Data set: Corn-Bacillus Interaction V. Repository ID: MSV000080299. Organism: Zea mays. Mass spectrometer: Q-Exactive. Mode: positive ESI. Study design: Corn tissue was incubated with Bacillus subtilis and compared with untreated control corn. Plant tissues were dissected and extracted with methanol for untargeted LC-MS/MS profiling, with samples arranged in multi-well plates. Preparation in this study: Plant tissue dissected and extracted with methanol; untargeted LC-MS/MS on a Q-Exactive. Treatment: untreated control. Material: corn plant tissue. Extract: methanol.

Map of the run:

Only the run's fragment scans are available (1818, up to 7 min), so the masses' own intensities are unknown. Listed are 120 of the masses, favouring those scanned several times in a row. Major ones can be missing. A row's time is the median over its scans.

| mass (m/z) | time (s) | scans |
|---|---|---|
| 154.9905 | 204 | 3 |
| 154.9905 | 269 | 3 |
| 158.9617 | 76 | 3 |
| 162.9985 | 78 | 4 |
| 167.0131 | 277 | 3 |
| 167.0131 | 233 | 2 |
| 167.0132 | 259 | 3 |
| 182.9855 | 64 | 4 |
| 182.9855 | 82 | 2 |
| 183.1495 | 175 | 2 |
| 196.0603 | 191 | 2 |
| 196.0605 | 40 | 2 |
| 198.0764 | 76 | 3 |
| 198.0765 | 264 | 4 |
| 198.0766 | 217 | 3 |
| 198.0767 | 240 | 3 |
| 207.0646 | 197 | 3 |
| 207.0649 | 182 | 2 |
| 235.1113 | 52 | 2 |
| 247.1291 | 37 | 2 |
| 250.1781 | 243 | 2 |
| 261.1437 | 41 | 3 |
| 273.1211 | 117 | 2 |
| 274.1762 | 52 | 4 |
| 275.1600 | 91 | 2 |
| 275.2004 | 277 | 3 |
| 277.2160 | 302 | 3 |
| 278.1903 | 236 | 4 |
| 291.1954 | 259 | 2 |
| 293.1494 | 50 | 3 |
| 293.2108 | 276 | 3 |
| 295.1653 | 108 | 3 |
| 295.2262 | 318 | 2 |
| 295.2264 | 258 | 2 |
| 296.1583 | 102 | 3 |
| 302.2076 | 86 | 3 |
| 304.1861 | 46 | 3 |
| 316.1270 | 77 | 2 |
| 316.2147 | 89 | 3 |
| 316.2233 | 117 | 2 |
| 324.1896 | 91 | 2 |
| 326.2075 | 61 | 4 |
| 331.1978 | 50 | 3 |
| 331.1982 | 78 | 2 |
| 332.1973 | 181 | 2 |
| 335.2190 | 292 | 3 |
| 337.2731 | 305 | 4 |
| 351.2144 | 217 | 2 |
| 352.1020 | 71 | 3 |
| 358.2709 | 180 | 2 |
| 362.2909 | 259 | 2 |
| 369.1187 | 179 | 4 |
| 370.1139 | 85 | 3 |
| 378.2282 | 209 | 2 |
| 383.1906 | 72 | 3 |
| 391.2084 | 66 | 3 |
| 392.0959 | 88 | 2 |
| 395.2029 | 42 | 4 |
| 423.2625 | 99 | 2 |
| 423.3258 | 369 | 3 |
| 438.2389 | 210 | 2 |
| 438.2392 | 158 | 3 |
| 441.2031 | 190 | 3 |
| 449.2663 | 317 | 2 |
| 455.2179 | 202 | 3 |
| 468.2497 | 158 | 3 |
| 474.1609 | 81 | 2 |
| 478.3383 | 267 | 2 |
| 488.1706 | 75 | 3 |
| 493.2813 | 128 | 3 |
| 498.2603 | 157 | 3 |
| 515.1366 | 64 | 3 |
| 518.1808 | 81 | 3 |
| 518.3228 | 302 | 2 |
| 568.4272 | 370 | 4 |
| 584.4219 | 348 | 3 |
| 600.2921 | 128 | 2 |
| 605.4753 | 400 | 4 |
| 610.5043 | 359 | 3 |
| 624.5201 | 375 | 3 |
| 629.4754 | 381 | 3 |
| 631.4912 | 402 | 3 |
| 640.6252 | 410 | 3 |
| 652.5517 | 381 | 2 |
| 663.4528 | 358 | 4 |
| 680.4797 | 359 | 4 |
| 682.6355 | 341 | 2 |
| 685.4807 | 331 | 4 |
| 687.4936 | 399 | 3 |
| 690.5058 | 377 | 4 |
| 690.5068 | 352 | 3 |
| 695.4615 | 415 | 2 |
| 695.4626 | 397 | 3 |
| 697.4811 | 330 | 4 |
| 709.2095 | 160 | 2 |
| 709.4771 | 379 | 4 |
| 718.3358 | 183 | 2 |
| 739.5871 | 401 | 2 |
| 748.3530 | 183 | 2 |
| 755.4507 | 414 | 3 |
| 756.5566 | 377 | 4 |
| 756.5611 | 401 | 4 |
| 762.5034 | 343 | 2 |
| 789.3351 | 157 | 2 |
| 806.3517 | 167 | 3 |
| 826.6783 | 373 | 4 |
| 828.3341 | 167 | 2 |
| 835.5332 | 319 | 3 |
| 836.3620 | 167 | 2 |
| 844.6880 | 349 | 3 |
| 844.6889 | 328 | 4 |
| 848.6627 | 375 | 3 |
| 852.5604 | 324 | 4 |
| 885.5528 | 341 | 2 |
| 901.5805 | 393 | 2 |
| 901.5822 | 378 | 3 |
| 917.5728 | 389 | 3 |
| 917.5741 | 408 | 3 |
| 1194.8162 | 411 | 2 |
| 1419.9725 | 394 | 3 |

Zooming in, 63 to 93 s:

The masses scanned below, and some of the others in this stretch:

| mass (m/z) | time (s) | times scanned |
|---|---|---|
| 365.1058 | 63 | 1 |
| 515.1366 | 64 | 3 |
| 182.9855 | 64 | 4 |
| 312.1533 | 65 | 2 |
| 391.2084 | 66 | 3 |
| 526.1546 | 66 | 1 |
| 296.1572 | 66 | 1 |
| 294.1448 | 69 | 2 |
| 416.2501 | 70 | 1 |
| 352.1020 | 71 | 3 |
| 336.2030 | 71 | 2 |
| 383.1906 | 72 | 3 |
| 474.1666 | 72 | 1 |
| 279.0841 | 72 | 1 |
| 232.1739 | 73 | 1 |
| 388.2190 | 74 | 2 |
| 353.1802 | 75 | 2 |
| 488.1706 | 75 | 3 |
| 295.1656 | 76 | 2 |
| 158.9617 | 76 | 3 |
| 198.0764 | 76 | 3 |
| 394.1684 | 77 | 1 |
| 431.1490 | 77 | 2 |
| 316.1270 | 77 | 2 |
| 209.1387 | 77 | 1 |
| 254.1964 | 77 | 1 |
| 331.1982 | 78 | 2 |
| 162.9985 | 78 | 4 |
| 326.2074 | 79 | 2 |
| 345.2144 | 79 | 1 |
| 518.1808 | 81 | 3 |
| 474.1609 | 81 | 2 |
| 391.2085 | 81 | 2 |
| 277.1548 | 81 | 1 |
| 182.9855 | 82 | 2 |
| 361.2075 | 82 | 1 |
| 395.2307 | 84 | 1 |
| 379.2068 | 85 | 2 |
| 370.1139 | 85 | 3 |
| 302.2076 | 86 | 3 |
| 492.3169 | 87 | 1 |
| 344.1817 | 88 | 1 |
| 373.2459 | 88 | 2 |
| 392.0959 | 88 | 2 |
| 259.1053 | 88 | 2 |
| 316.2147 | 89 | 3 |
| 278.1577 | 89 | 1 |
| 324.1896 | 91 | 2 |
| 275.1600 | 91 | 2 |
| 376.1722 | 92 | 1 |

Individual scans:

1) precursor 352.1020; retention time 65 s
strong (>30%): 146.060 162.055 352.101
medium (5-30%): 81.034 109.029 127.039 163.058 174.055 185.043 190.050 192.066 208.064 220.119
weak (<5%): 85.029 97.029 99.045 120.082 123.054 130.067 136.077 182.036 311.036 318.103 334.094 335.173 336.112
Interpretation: Tentative composition C16H18NO8+.
Assigned peaks:
- 81.034 C5H5O+
- 85.029 C4H5O2+
- 99.045 C5H7O2+
- 109.029 C6H5O2+
- 127.039 C6H7O3+
- 146.060 C9H8NO+
- 162.055 C9H8NO2+
- 174.055 C10H8NO2+
- 190.050 C10H8NO3+
- 192.066 C10H10NO3+
- 352.101 precursor

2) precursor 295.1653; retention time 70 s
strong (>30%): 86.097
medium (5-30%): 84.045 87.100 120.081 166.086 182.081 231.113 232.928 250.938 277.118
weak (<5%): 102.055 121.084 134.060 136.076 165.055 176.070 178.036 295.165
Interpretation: [M+H]+ of C15H22N2O4; a weak lead is H-Leu-Tyr-OH, CC(C)CC(N)C(=O)NC(Cc1ccc(O)cc1)C(=O)O or something close to it. Class: Carboxylic acids and derivatives.
Assigned peaks:
- 84.045 C4H6NO+
- 86.097 C5H12N+
- 120.081 C8H10N+
- 134.060 C8H8NO+
- 136.076 C8H10NO+
- 166.086 C9H12NO2+
- 182.081 C9H12NO3+
- 231.113 C13H15N2O2+
- 295.165 precursor

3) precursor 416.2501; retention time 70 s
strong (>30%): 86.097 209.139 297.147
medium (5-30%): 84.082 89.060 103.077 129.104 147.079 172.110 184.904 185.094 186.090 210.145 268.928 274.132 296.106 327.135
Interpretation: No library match. No formula scored well. Small ions: 89.060 C4H9O2+, 86.097 C5H12N+, 84.082 C5H10N+. Often a marker: 86.097 (leucine or isoleucine immonium); isomers are possible.

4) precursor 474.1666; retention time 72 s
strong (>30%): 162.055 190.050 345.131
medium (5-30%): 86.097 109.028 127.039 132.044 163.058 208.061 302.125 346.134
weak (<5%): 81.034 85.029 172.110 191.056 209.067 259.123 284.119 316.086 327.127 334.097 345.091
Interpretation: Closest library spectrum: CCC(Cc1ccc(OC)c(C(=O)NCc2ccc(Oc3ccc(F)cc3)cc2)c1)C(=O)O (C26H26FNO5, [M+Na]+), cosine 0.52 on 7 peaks; too weak to name it. No formula scored well. Small ions: 86.097 C5H12N+.

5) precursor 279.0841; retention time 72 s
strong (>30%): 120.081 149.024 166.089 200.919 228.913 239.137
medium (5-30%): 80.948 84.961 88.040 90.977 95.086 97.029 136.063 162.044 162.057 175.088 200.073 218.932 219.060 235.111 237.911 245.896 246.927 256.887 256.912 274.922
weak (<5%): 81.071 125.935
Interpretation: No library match. No formula scored well. Small ions: 120.081 C8H10N+, 97.029 C5H5O2+, 95.086 C7H11+, 88.040 C3H6NO2+. Often a marker: 120.081 (phenylalanine immonium); isomers are possible.

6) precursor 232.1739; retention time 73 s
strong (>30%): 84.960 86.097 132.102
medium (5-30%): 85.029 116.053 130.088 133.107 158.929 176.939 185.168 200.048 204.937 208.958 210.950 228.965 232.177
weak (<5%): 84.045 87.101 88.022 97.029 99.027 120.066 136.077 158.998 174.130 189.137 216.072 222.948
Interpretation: Tentative composition C11H23N2O3+. What was isolated is the M+1 isotope of that ion.

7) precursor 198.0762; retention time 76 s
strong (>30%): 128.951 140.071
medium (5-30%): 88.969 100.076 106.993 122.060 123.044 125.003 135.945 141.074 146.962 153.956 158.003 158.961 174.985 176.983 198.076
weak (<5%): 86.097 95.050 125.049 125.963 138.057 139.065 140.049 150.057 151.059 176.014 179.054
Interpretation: Likely formula C9H11NO4 ([M+H]+, ion C9H12NO4+). This scan alone may not settle the call.
Possible structures for C9H11NO4 [M+H]+ (probability):
- 2-hydroxy-N-(2-hydroxy-4-methoxyphenyl)acetamide, COc1ccc(NC(=O)CO)c(O)c1 (0.15)
- none of these (0.85)
Assigned peaks:
- 100.076 C5H10NO+
- 122.060 C7H8NO+
- 123.044 C7H7O2+
- 140.071 C7H10NO2+
- 198.076 precursor

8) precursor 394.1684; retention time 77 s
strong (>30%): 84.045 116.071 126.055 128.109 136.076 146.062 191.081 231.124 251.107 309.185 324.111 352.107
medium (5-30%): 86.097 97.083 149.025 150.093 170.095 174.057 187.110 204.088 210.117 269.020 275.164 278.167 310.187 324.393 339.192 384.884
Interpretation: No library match. No formula scored well. Small ions: 116.071 C5H10NO2+, 86.097 C5H12N+, 84.045 C4H6NO+. Often a marker: 86.097 (leucine or isoleucine immonium), 84.045 (glutamate or glutamine fragment); isomers are possible.

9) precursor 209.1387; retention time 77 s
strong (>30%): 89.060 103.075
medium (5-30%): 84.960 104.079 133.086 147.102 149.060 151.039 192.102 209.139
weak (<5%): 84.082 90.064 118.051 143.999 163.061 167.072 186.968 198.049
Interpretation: Tentatively COCCOCCOCCOCCO (C9H20O5, [M+H]+). Class: Organooxygen compounds.
Possible structures for C9H20O5 [M+H]+ (probability):
- COCCOCCOCCOCCO (0.67)
- none of these (0.33)
Assigned peaks:
- 89.060 C4H9O2+
- 103.075 C5H11O2+
- 133.086 C6H13O3+
- 147.102 C7H15O3+
- 209.139 precursor

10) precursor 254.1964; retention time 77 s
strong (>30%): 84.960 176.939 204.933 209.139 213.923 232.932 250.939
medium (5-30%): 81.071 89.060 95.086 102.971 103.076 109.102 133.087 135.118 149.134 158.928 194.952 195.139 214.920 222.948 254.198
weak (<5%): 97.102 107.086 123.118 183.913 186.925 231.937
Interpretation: Tentative composition C11H28NO5+. This scan alone may not settle the call. Much of the strong signal is not assigned to this ion.

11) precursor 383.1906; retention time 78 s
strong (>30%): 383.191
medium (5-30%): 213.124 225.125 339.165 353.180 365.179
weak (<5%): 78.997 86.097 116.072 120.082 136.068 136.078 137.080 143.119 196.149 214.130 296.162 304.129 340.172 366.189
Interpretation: Likely formula C15H28N4O6 ([M+Na]+, ion C15H28N4NaO6+). This scan alone may not settle the call.
Assigned peaks:
- 86.097 C5H12N+
- 120.082 C8H10N+
- 296.162 C14H22N3O4+
- 353.180 C14H26N4NaO5+
- 365.179 C15H26N4NaO5+
- 383.191 precursor

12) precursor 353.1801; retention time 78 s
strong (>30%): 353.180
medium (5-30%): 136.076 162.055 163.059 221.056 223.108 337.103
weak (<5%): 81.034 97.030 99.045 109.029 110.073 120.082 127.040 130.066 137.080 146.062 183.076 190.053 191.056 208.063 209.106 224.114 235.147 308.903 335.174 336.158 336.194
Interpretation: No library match. No formula scored well. Small ions: 109.029 C6H5O2+, 97.030 C5H5O2+, 81.034 C5H5O+.

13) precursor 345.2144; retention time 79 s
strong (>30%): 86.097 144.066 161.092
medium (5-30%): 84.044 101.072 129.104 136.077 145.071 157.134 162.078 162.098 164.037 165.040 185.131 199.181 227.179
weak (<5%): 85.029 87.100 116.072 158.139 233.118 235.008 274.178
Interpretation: Likely formula C15H28N4O5 ([M+H]+, ion C15H29N4O5+). Class: Polypeptides.
Assigned peaks:
- 84.044 C4H6NO+
- 86.097 C5H12N+
- 101.072 C4H9N2O+
- 136.077 C8H10NO+
- 144.066 C6H10NO3+
- 157.134 C8H17N2O+
- 161.092 C6H13N2O3+
- 165.040 C6H5N4O2+
- 199.181 C11H23N2O+

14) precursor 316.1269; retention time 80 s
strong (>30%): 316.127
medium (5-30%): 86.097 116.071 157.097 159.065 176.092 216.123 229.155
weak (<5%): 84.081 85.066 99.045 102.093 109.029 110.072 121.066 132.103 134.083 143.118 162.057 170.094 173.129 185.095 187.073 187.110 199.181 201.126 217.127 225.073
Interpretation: [M+Na]+ of C14H19N3O4; a weak lead is Phe-Gln, NC(=O)CCC(NC(=O)C(N)Cc1ccccc1)C(=O)O or something close to it. Class: Carboxylic acids and derivatives. This ion alone may not settle the call.
Assigned peaks:
- 86.097 C5H12N+
- 99.045 C5H7O2+
- 102.093 C5H12NO+
- 109.029 C6H5O2+
- 110.072 C5H8N3+
- 116.071 C5H10NO2+
- 121.066 C8H9O+
- 143.118 C7H15N2O+
- 157.097 C7H13N2O2+
- 159.065 C7H11O4+
- 170.094 C10H13NNa+
- 173.129 C8H17N2O2+
- 176.092 C7H14NO4+
- 187.110 C11H16NaO+
- 216.123 C10H18NO4+
- 316.127 precursor

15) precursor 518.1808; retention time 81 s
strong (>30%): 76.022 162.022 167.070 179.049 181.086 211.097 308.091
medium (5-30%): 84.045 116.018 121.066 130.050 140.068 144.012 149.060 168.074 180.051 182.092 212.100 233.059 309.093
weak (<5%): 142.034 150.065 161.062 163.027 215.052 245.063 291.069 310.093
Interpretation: Likely formula C21H31N3O10S ([M+H]+, ion C21H32N3O10S+).
Possible structures for C21H31N3O10S [M+H]+ (probability):
- COc1cc(C(CCO)SCC(NC(=O)CCC(N)C(=O)O)C(=O)NCC(=O)O)cc(OC)c1O (in silico) (0.22)
- none of these (0.78)
Assigned peaks:
- 76.022 C2H6NS+
- 84.045 C4H6NO+
- 130.050 C5H8NO3+
- 144.012 C5H6NO2S+
- 149.060 C9H9O2+
- 162.022 C5H8NO3S+
- 167.070 C9H11O3+
- 181.086 C10H13O3+
- 211.097 C11H15O4+

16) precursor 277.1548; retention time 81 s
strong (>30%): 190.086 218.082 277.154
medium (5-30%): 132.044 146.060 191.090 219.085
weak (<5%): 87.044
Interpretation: Likely formula C15H21N2O3 ([M]+, ion C15H21N2O3+).
Possible structures for C15H21N2O3 [M]+ (probability):
- C[N+](C)(C)CCOC(=O)CC1C(=O)Nc2ccccc21 (in silico) (0.13)
- none of these (0.87)
Assigned peaks:
- 87.044 C4H7O2+
- 132.044 C8H6NO+
- 146.060 C9H8NO+
- 190.086 C11H12NO2+
- 218.082 C12H12NO3+
- 277.154 precursor

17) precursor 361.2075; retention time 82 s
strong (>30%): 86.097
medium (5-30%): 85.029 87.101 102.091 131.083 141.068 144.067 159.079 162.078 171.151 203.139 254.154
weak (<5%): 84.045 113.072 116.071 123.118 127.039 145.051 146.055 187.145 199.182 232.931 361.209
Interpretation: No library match. No formula scored well. Small ions: 86.097 C5H12N+, 85.029 C4H5O2+. Often a marker: 86.097 (leucine or isoleucine immonium); isomers are possible.

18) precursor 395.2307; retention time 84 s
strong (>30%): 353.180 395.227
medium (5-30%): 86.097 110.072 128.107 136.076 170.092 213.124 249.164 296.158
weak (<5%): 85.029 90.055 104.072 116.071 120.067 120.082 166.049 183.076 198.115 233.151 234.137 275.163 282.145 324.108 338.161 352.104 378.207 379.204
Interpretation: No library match. Ranked ion formulas (unconfirmed): C19H31N4O5+ 0.12. Small ions: 120.082 C8H10N+, 116.071 C5H10NO2+, 104.072 C4H10NO2+, 86.097 C5H12N+, 85.029 C4H5O2+. Often a marker: 86.097 (leucine or isoleucine immonium); isomers are possible.

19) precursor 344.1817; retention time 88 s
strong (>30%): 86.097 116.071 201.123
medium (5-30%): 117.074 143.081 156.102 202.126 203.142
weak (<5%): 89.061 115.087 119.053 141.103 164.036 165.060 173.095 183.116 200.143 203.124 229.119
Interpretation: [M+H]+ of C15H25N3O6; a weak lead is Asp-Ile-Pro, CCC(C)C(NC(=O)C(N)CC(=O)O)C(=O)N1CCCC1C(=O)O or something close to it. Class: Carboxylic acids and derivatives.
Assigned peaks:
- 86.097 C5H12N+
- 89.061 C4H9O2+
- 115.087 C5H11N2O+
- 116.071 C5H10NO2+
- 141.103 C7H13N2O+
- 143.081 C6H11N2O2+
- 156.102 C8H14NO2+
- 201.123 C9H17N2O3+
- 203.142 C14H19O+
- 229.119 C10H17N2O4+

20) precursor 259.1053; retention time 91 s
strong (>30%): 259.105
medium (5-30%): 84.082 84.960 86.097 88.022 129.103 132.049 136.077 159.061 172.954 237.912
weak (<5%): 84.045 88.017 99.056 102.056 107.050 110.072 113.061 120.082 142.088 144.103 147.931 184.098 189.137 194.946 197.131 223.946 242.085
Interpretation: The ion is C12H16N2NaO3+. This ion alone may not settle the call.

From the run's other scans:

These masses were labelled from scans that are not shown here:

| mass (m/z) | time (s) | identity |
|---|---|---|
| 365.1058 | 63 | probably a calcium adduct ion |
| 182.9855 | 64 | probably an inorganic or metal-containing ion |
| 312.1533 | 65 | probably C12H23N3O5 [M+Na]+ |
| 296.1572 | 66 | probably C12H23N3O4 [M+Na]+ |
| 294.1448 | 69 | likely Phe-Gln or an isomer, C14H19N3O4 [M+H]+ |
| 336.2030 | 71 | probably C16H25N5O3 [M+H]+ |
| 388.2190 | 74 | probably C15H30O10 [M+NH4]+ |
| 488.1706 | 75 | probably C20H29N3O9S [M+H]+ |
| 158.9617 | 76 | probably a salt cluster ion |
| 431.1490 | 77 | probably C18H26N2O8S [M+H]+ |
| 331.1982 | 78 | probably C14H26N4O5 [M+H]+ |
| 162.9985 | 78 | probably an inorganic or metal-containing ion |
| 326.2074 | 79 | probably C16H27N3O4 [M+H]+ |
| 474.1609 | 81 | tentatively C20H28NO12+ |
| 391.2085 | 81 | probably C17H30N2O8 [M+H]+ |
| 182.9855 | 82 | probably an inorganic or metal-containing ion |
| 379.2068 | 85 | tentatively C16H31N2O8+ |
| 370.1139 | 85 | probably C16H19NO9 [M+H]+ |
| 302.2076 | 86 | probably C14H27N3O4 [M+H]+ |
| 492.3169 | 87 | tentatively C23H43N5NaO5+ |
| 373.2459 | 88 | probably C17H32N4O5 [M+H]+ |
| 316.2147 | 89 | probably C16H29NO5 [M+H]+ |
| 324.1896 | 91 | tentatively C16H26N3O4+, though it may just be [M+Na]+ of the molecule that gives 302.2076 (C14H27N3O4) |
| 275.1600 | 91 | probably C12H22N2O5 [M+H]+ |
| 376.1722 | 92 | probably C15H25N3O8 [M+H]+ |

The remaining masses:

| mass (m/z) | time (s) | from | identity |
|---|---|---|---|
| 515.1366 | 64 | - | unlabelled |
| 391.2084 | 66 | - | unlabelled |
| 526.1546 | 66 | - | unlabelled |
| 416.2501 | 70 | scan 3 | unlabelled |
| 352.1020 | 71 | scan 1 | tentatively C16H18NO8+ |
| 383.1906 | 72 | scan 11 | probably C15H28N4O6 [M+Na]+ |
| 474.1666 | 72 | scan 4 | unlabelled |
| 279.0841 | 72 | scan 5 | unlabelled |
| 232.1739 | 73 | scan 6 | perhaps an isotope peak of C11H23N2O3+ |
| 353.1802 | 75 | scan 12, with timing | probably [M+Na]+ of the molecule that gives 331.1982 (C14H26N4O5) |
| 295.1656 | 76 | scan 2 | tentatively H-Leu-Tyr-OH or an isomer, C15H22N2O4 [M+H]+ |
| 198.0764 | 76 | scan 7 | probably C9H11NO4 [M+H]+ |
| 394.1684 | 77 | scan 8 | unlabelled |
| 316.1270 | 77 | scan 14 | tentatively Phe-Gln or an isomer, C14H19N3O4 [M+Na]+ |
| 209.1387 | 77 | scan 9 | tentatively COCCOCCOCCOCCO, C9H20O5 [M+H]+, usually a lab contaminant |
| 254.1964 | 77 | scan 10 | tentatively C11H28NO5+ (the spectrum may be mixed) |
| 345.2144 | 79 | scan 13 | probably C15H28N4O5 [M+H]+ |
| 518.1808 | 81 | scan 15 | probably C21H31N3O10S [M+H]+ |
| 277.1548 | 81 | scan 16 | probably C15H21N2O3 [M]+ |
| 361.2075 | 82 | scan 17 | unlabelled |
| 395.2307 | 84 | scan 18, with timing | probably [M+Na]+ of the molecule that gives 373.2459 (C17H32N4O5) |
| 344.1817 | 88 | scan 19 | tentatively Asp-Ile-Pro or an isomer, C15H25N3O6 [M+H]+ |
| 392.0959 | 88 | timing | probably [M+Na]+ of the molecule that gives 370.1139 (C16H19NO9) |
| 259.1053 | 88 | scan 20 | probably C12H16N2NaO3+ |
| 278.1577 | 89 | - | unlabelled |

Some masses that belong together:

- At 78 s, 2 masses probably come from one molecule, C14H26N4O5: 331.1982 [M+H]+ and 353.1802 [M+Na]+.
- At 85 s, 2 masses probably come from one molecule, C16H19NO9: 370.1139 [M+H]+ and 392.0959 [M+Na]+.
- At 88 s, 2 masses probably come from one molecule, C17H32N4O5: 373.2459 [M+H]+ and 395.2307 [M+Na]+.